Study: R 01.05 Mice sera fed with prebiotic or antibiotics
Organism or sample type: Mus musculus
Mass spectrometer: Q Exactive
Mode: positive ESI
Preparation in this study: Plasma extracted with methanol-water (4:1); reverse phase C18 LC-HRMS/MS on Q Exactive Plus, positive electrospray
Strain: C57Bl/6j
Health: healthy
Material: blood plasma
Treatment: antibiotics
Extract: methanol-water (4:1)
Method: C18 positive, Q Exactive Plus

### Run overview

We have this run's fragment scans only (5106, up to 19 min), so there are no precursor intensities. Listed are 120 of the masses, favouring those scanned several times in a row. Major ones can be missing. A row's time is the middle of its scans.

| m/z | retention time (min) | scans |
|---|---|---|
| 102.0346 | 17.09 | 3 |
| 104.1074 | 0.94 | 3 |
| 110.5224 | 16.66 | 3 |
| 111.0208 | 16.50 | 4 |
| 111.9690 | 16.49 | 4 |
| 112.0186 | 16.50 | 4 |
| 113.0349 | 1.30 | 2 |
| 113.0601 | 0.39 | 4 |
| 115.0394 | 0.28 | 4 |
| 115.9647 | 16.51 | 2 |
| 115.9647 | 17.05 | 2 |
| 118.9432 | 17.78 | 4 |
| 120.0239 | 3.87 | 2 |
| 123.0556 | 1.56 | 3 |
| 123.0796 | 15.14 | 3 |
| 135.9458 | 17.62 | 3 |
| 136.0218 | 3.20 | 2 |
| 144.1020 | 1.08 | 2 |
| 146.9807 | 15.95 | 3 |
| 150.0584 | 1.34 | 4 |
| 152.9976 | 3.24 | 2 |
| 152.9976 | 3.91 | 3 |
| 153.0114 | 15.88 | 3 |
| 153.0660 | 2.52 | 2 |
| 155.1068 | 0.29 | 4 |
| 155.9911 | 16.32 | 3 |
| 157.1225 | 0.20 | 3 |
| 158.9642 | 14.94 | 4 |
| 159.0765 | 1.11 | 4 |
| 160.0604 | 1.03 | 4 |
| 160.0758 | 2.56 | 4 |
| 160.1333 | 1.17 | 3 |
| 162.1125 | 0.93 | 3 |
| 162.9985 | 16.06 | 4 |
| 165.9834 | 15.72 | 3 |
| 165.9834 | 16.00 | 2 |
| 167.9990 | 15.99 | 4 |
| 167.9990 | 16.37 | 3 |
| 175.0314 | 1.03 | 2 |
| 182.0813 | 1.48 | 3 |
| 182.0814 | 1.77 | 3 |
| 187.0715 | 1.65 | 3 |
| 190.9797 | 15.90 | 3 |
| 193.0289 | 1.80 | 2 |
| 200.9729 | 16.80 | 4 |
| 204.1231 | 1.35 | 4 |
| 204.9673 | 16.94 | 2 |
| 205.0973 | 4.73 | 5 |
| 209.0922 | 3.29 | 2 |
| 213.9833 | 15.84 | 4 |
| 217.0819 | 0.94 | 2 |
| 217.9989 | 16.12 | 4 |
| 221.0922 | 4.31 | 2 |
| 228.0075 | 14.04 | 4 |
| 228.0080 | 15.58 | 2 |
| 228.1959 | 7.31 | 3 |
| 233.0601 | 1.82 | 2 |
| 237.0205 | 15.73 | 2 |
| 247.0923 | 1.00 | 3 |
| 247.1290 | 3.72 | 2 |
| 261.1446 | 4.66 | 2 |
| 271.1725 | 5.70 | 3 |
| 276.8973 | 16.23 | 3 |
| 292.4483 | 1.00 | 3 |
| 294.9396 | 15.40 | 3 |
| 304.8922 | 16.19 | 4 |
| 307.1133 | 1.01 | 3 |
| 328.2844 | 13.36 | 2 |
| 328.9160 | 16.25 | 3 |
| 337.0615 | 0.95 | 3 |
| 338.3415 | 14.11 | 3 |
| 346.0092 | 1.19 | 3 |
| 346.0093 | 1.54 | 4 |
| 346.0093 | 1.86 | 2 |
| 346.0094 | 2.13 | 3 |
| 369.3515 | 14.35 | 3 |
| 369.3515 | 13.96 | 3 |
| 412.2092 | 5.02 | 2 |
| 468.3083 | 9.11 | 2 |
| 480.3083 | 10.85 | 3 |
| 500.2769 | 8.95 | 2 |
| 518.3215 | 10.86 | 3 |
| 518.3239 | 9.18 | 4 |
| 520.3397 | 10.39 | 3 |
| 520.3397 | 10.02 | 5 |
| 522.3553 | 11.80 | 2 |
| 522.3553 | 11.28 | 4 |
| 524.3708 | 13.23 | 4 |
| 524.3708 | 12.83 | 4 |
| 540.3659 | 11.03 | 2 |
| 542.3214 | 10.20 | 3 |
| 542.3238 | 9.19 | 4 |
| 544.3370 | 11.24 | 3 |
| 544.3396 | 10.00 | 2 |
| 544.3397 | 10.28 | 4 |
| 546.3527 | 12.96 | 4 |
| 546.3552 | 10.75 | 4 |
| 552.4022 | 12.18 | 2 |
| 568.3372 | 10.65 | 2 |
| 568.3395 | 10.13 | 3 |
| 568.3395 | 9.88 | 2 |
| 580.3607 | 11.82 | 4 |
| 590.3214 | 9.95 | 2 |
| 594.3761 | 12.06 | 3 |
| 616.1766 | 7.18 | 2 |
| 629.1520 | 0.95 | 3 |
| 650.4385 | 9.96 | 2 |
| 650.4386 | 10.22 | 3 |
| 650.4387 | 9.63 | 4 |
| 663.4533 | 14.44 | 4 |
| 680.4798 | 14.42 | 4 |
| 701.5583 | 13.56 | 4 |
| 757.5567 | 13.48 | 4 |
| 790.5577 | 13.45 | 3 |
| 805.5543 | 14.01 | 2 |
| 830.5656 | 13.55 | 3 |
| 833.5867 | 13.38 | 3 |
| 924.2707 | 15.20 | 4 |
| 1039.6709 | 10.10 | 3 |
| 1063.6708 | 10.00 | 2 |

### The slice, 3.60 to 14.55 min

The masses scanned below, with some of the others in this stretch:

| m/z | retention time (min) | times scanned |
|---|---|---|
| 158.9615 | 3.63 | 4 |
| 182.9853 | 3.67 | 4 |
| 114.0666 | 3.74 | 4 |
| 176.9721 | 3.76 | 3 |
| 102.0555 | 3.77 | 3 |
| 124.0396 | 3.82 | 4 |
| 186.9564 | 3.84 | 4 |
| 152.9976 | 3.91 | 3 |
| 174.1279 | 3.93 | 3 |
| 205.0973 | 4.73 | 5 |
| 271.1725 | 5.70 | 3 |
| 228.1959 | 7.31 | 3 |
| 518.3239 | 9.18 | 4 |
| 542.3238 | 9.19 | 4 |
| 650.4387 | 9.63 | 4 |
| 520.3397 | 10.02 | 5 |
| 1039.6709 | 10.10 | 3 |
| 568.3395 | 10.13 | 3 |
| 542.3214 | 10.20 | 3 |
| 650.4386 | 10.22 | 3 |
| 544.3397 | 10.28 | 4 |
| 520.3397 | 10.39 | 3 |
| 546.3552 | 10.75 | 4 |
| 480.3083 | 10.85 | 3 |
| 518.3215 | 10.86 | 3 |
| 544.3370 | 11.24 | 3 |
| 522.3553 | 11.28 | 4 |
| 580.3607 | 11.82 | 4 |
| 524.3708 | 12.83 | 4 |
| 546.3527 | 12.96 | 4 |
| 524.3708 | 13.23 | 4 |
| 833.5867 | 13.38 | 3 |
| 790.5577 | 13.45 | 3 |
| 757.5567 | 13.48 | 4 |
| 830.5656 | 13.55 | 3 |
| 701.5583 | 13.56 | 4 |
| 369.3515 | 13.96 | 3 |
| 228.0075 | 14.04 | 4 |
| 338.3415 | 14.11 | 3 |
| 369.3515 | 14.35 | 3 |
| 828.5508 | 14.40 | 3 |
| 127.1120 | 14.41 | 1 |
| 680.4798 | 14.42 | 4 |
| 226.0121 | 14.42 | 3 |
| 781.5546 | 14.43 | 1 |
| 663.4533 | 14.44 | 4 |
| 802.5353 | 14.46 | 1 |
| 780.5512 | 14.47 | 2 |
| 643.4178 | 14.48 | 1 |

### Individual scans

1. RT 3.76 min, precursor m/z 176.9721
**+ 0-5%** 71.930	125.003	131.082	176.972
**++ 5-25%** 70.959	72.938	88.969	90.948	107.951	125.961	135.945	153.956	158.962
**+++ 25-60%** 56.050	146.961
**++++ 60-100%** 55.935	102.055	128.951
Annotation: Reads as inorganic or metal-containing ion. A better scan would help confirm this. Estimated probability 0.78.

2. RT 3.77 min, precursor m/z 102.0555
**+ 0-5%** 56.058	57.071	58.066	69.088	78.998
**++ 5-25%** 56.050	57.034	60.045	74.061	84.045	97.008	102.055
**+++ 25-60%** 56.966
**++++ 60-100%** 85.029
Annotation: Ion C4H8NO2+, likely [M+H]+ of C4H7NO2; structure open. Estimated probability 0.73.
Peak formulas, by exact mass:
  102.055 = C4H8NO2+ precursor
  85.029 = C4H5O2+
  84.045 = C4H6NO+
  74.061 = C3H8NO+
  60.045 = C2H6NO+
  58.066 = C3H8N+
  57.034 = C3H5O+
  56.050 = C3H6N+
Structure candidates for C4H7NO2 [M+H]+, most likely first:
  Acetoacetamide, CC(=O)CC(N)=O: 0.27
  none of these: 0.73

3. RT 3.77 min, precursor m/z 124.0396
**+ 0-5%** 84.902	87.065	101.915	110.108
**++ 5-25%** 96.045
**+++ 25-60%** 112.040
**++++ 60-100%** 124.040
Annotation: Ion C6H6NO2+, likely [M+H]+ of C6H5NO2; structure open. Estimated probability 0.79.
Peak formulas, by exact mass:
  124.040 = C6H6NO2+ precursor
  96.045 = C5H6NO+
Structure candidates for C6H5NO2 [M+H]+, most likely first:
  Isonicotinic acid, O=C(O)c1ccncc1: 0.14
  none of these: 0.86

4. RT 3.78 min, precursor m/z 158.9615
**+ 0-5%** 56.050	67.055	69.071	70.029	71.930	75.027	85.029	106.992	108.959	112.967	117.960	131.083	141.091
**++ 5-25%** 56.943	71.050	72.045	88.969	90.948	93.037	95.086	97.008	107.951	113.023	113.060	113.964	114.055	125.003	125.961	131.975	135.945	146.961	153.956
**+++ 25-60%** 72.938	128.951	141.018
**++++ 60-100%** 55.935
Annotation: Reads as salt cluster ion. Estimated probability 0.97.

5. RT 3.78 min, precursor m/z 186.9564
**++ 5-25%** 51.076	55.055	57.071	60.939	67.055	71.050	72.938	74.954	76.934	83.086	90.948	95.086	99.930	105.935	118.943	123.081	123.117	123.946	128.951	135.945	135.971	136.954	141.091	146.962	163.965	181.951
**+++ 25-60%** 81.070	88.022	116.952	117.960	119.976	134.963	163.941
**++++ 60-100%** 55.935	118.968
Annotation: Reads as inorganic or metal-containing ion. Estimated probability 0.80.

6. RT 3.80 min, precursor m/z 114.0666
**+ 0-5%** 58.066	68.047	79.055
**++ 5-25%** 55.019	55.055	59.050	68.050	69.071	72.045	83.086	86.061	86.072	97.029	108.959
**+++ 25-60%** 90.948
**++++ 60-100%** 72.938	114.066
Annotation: Tentative composition C4H8N3O+.

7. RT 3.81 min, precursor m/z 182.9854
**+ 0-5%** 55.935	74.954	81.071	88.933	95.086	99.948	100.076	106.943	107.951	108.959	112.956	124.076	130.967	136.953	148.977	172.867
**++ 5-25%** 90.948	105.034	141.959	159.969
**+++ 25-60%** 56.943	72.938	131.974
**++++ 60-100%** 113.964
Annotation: Reads as inorganic or metal-containing ion. Estimated probability 0.80.

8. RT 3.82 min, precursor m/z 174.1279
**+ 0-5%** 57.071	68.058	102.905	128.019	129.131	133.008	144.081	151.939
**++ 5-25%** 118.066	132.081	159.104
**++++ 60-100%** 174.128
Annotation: Tentatively 2,2,4-Trimethyl-1,2-dihydroquinoline, CC1=CC(C)(C)Nc2ccccc21 (C12H15N, [M+H]+). Estimated probability 0.55.
Peak formulas, by exact mass:
  174.128 = C12H16N+ precursor
  159.104 = C11H13N+•
  144.081 = C10H10N+
  132.081 = C9H10N+
  118.066 = C8H8N+
  57.071 = C4H9+
Structure candidates for C12H15N [M+H]+, most likely first:
  2,2,4-Trimethyl-1,2-dihydroquinoline, CC1=CC(C)(C)Nc2ccccc21: 0.55
  2,3,6,7,8,9-hexahydro-1H-benzo[g]indole, c1cc2c(c3c1CCCC3)NCC2: 0.04
  4,4-dimethyl-5-phenyl-2,3-dihydropyrrole, CC1(C)CCN=C1c1ccccc1: 0.04
  none of these: 0.37

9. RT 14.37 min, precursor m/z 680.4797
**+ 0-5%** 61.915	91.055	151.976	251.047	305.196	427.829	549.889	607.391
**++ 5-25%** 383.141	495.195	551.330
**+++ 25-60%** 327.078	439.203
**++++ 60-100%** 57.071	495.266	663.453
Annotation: [M+NH4]+ of C42H63O4P, probably Tris(2,4-di-tert-butylphenyl)phosphate, CC(C)(C)c1ccc(OP(=O)(Oc2ccc(C(C)(C)C)cc2C(C)(C)C)Oc2ccc(C(C)(C)C)cc2C(C)(C)C)c(C(C)(C)C)c1. Estimated probability 0.73. Class: Organic phosphoric acids and derivatives.
Peak formulas, by exact mass:
  551.330 = C34H48O4P+
  495.266 = C30H40O4P+
  383.141 = C22H24O4P+
  327.078 = C18H16O4P+
  251.047 = C12H12O4P+
  57.071 = C4H9+ (*C(C)(C)C)
Structure candidates for C42H63O4P [M+NH4]+, most likely first:
  Tris(2,4-di-tert-butylphenyl)phosphate, CC(C)(C)c1ccc(OP(=O)(Oc2ccc(C(C)(C)C)cc2C(C)(C)C)Oc2ccc(C(C)(C)C)cc2C(C)(C)C)c(C(C)(C)C)c1: 0.73
  none of these: 0.27

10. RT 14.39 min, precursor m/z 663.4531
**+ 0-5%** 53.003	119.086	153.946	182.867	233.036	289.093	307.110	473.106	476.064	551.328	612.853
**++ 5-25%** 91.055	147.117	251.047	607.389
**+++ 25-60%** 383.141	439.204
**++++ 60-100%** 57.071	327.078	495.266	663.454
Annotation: Comes out with scan 9, and together they fit one molecule, C42H63O4P, as [M+NH4]+ there and [M+H]+ here. From this scan alone: Fragments with one fitting formula: 147.117 C11H15+, 91.055 C7H7+, 57.071 C4H9+.

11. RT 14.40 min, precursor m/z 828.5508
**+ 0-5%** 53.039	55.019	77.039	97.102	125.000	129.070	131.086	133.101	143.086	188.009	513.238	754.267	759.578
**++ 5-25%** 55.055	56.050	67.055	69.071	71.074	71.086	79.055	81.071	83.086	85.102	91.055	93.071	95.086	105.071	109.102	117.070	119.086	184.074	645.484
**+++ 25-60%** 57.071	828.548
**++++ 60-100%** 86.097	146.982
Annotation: Probably PC 38:6, C46H80NO8P, as [M+Na]+. Estimated probability 0.84.
Peak formulas, by exact mass:
  828.548 = C46H80NNaO8P+ precursor
  146.982 = C2H5NaO4P+
  131.086 = C10H11+
  119.086 = C9H11+
  117.070 = C9H9+
  109.102 = C8H13+
  105.071 = C8H9+
  95.086 = C7H11+
  93.071 = C7H9+
  91.055 = C7H7+
  86.097 = C5H12N+
  85.102 = C6H13+
  83.086 = C6H11+
  81.071 = C6H9+
  79.055 = C6H7+
  71.086 = C5H11+
  69.071 = C5H9+
  67.055 = C5H7+
  57.071 = C4H9+
  56.050 = C3H6N+
  55.055 = C4H7+
  53.039 = C4H5+

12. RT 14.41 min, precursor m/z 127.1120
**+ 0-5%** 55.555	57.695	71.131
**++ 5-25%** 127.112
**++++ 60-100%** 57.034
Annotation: Ion C8H15O+, likely [M+H]+ of C8H14O; structure open. A better scan would help confirm this. Estimated probability 0.77.
Peak formulas, by exact mass:
  127.112 = C8H15O+ precursor
  57.034 = C3H5O+

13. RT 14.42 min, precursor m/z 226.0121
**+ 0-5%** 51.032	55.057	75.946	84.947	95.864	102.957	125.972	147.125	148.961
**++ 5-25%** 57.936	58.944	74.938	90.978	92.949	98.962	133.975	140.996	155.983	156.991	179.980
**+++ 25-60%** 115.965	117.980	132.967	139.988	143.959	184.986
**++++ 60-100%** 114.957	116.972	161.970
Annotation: Reads as inorganic or metal-containing ion. Estimated probability 0.80.

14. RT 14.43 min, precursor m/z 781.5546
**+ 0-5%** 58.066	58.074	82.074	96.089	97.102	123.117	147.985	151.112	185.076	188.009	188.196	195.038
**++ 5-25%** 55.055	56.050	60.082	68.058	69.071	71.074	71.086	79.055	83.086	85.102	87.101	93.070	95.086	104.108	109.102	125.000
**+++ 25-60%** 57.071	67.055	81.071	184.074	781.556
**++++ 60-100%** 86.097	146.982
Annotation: Probably PC 34:2, C42H80NO8P, as [M+Na]+. The selected precursor is its M+1 isotope peak. Estimated probability 0.71.

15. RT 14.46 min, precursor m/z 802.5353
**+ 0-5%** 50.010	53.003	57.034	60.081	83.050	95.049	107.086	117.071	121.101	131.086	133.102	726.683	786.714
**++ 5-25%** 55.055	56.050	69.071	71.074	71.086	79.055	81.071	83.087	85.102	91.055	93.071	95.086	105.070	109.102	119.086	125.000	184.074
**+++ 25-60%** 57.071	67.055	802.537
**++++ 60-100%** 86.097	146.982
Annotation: Ion formula C44H78NNaO8P+; adduct and structure open. Estimated probability 0.97. Class: Glycerophospholipids.
Peak formulas, by exact mass:
  802.537 = C44H78NNaO8P+ precursor
  146.982 = C2H5NaO4P+
  131.086 = C10H11+
  119.086 = C9H11+
  117.071 = C9H9+
  109.102 = C8H13+
  105.070 = C8H9+
  95.086 = C7H11+
  93.071 = C7H9+
  91.055 = C7H7+
  86.097 = C5H12N+
  85.102 = C6H13+
  83.087 = C6H11+
  81.071 = C6H9+
  79.055 = C6H7+
  71.086 = C5H11+
  69.071 = C5H9+
  67.055 = C5H7+
  60.081 = C3H10N+
  57.071 = C4H9+
  56.050 = C3H6N+
  55.055 = C4H7+

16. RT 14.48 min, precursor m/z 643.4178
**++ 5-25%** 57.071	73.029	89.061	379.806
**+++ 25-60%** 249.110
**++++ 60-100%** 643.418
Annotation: Tentative composition C36H60NaO8+. A better scan would help confirm this.

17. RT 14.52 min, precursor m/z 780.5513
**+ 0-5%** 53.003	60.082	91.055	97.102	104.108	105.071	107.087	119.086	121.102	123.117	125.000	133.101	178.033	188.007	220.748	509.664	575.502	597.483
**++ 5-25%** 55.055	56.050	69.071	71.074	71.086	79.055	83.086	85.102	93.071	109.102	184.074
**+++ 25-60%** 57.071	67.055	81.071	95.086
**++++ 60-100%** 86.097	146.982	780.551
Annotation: Ion C42H80NNaO8P+, likely [M+Na]+ of C42H80NO8P; structure open. Estimated probability 0.89. Class: Glycerophospholipids.
Peak formulas, by exact mass:
  780.551 = C42H80NNaO8P+ precursor
  146.982 = C2H5NaO4P+
  123.117 = C9H15+
  109.102 = C8H13+
  104.108 = C5H14NO+
  97.102 = C7H13+
  95.086 = C7H11+
  93.071 = C7H9+
  86.097 = C5H12N+
  85.102 = C6H13+
  83.086 = C6H11+
  81.071 = C6H9+
  79.055 = C6H7+
  71.086 = C5H11+
  69.071 = C5H9+
  67.055 = C5H7+
  60.082 = C3H10N+
  57.071 = C4H9+
  56.050 = C3H6N+
  55.055 = C4H7+

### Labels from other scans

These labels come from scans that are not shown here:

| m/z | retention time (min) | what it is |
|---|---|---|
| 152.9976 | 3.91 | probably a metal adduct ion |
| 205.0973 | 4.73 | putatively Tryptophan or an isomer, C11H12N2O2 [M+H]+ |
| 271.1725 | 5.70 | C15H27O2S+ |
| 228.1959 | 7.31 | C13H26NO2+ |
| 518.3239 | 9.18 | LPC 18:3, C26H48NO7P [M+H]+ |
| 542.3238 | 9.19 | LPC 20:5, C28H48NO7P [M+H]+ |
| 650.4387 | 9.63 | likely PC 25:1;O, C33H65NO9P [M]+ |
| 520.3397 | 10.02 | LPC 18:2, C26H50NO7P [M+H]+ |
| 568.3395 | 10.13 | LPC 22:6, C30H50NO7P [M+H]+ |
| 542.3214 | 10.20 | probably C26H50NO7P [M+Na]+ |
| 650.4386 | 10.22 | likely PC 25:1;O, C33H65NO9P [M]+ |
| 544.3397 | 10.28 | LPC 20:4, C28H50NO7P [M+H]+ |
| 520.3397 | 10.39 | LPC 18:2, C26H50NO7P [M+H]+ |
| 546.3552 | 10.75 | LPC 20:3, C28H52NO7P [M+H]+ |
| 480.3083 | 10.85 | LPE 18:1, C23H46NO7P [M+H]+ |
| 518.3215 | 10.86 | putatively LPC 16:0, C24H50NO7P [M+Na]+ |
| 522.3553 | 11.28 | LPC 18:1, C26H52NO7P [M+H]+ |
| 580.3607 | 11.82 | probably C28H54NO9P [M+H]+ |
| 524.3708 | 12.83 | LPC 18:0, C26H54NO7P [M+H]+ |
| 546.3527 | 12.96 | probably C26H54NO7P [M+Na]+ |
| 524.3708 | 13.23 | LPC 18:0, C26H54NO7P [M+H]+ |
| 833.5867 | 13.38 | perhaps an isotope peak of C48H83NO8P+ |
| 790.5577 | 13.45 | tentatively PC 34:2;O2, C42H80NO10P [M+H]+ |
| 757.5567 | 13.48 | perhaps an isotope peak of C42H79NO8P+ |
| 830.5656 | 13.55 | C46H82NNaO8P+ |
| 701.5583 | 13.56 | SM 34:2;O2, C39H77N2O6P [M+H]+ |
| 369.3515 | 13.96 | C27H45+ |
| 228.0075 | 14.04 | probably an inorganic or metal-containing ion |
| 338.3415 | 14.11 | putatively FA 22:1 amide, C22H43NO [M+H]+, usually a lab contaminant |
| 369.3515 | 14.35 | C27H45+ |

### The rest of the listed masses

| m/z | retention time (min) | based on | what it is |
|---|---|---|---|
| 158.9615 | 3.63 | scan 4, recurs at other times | probably a salt cluster ion (perhaps background, or a peak's tail) |
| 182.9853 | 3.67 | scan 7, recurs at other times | probably an inorganic or metal-containing ion (perhaps background, or a peak's tail) |
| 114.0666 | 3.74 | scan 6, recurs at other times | tentatively C4H8N3O+ (perhaps background, or a peak's tail) |
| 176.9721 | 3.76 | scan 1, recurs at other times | probably an inorganic or metal-containing ion (perhaps background, or a peak's tail) |
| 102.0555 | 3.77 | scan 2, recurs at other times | probably C4H7NO2 [M+H]+ (perhaps background, or a peak's tail) |
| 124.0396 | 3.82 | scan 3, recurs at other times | probably C6H5NO2 [M+H]+ (perhaps background, or a peak's tail) |
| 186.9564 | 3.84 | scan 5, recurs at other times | probably an inorganic or metal-containing ion (perhaps background, or a peak's tail) |
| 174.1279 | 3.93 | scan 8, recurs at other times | tentatively 2,2,4-Trimethyl-1,2-dihydroquinoline, C12H15N [M+H]+, usually a lab contaminant (perhaps background, or a peak's tail) |
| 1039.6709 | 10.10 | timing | probably [2M+H]+ of the molecule that gives 520.3397 (LPC 18:2) |
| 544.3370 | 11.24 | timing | probably [M+Na]+ of the molecule that gives 522.3553 (LPC 18:1) |
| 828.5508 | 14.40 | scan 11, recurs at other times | likely PC 38:6, C46H80NO8P [M+Na]+ (perhaps background, or a peak's tail) |
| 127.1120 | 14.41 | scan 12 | probably C8H14O [M+H]+ |
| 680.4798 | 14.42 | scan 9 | likely Tris(2,4-di-tert-butylphenyl)phosphate, C42H63O4P [M+NH4]+, usually a lab contaminant |
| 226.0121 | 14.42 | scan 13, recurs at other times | probably an inorganic or metal-containing ion (perhaps background, or a peak's tail) |
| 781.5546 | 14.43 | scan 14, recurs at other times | perhaps an isotope peak of C42H80NNaO8P+ (perhaps background, or a peak's tail) |
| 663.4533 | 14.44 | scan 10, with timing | probably [M+H]+ of the molecule that gives 680.4798 (likely Tris(2,4-di-tert-butylphenyl)phosphate), usually a lab contaminant |
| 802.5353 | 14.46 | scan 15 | C44H78NNaO8P+ |
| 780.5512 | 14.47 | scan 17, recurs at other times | probably C42H80NO8P [M+Na]+ (perhaps background, or a peak's tail) |
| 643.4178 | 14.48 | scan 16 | tentatively C36H60NaO8+ |

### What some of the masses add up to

- At 10.02 min, 2 masses probably come from one molecule, LPC 18:2 (C26H50NO7P): 520.3397 [M+H]+ and 1039.6709 [2M+H]+.
- At 11.28 min, 2 masses probably come from one molecule, LPC 18:1 (C26H52NO7P): 522.3553 [M+H]+ and 544.3370 [M+Na]+.
- At 14.42 min, 2 masses probably come from one molecule, likely Tris(2,4-di-tert-butylphenyl)phosphate (C42H63O4P), usually a lab contaminant: 680.4798 [M+NH4]+ and 663.4533 [M+H]+.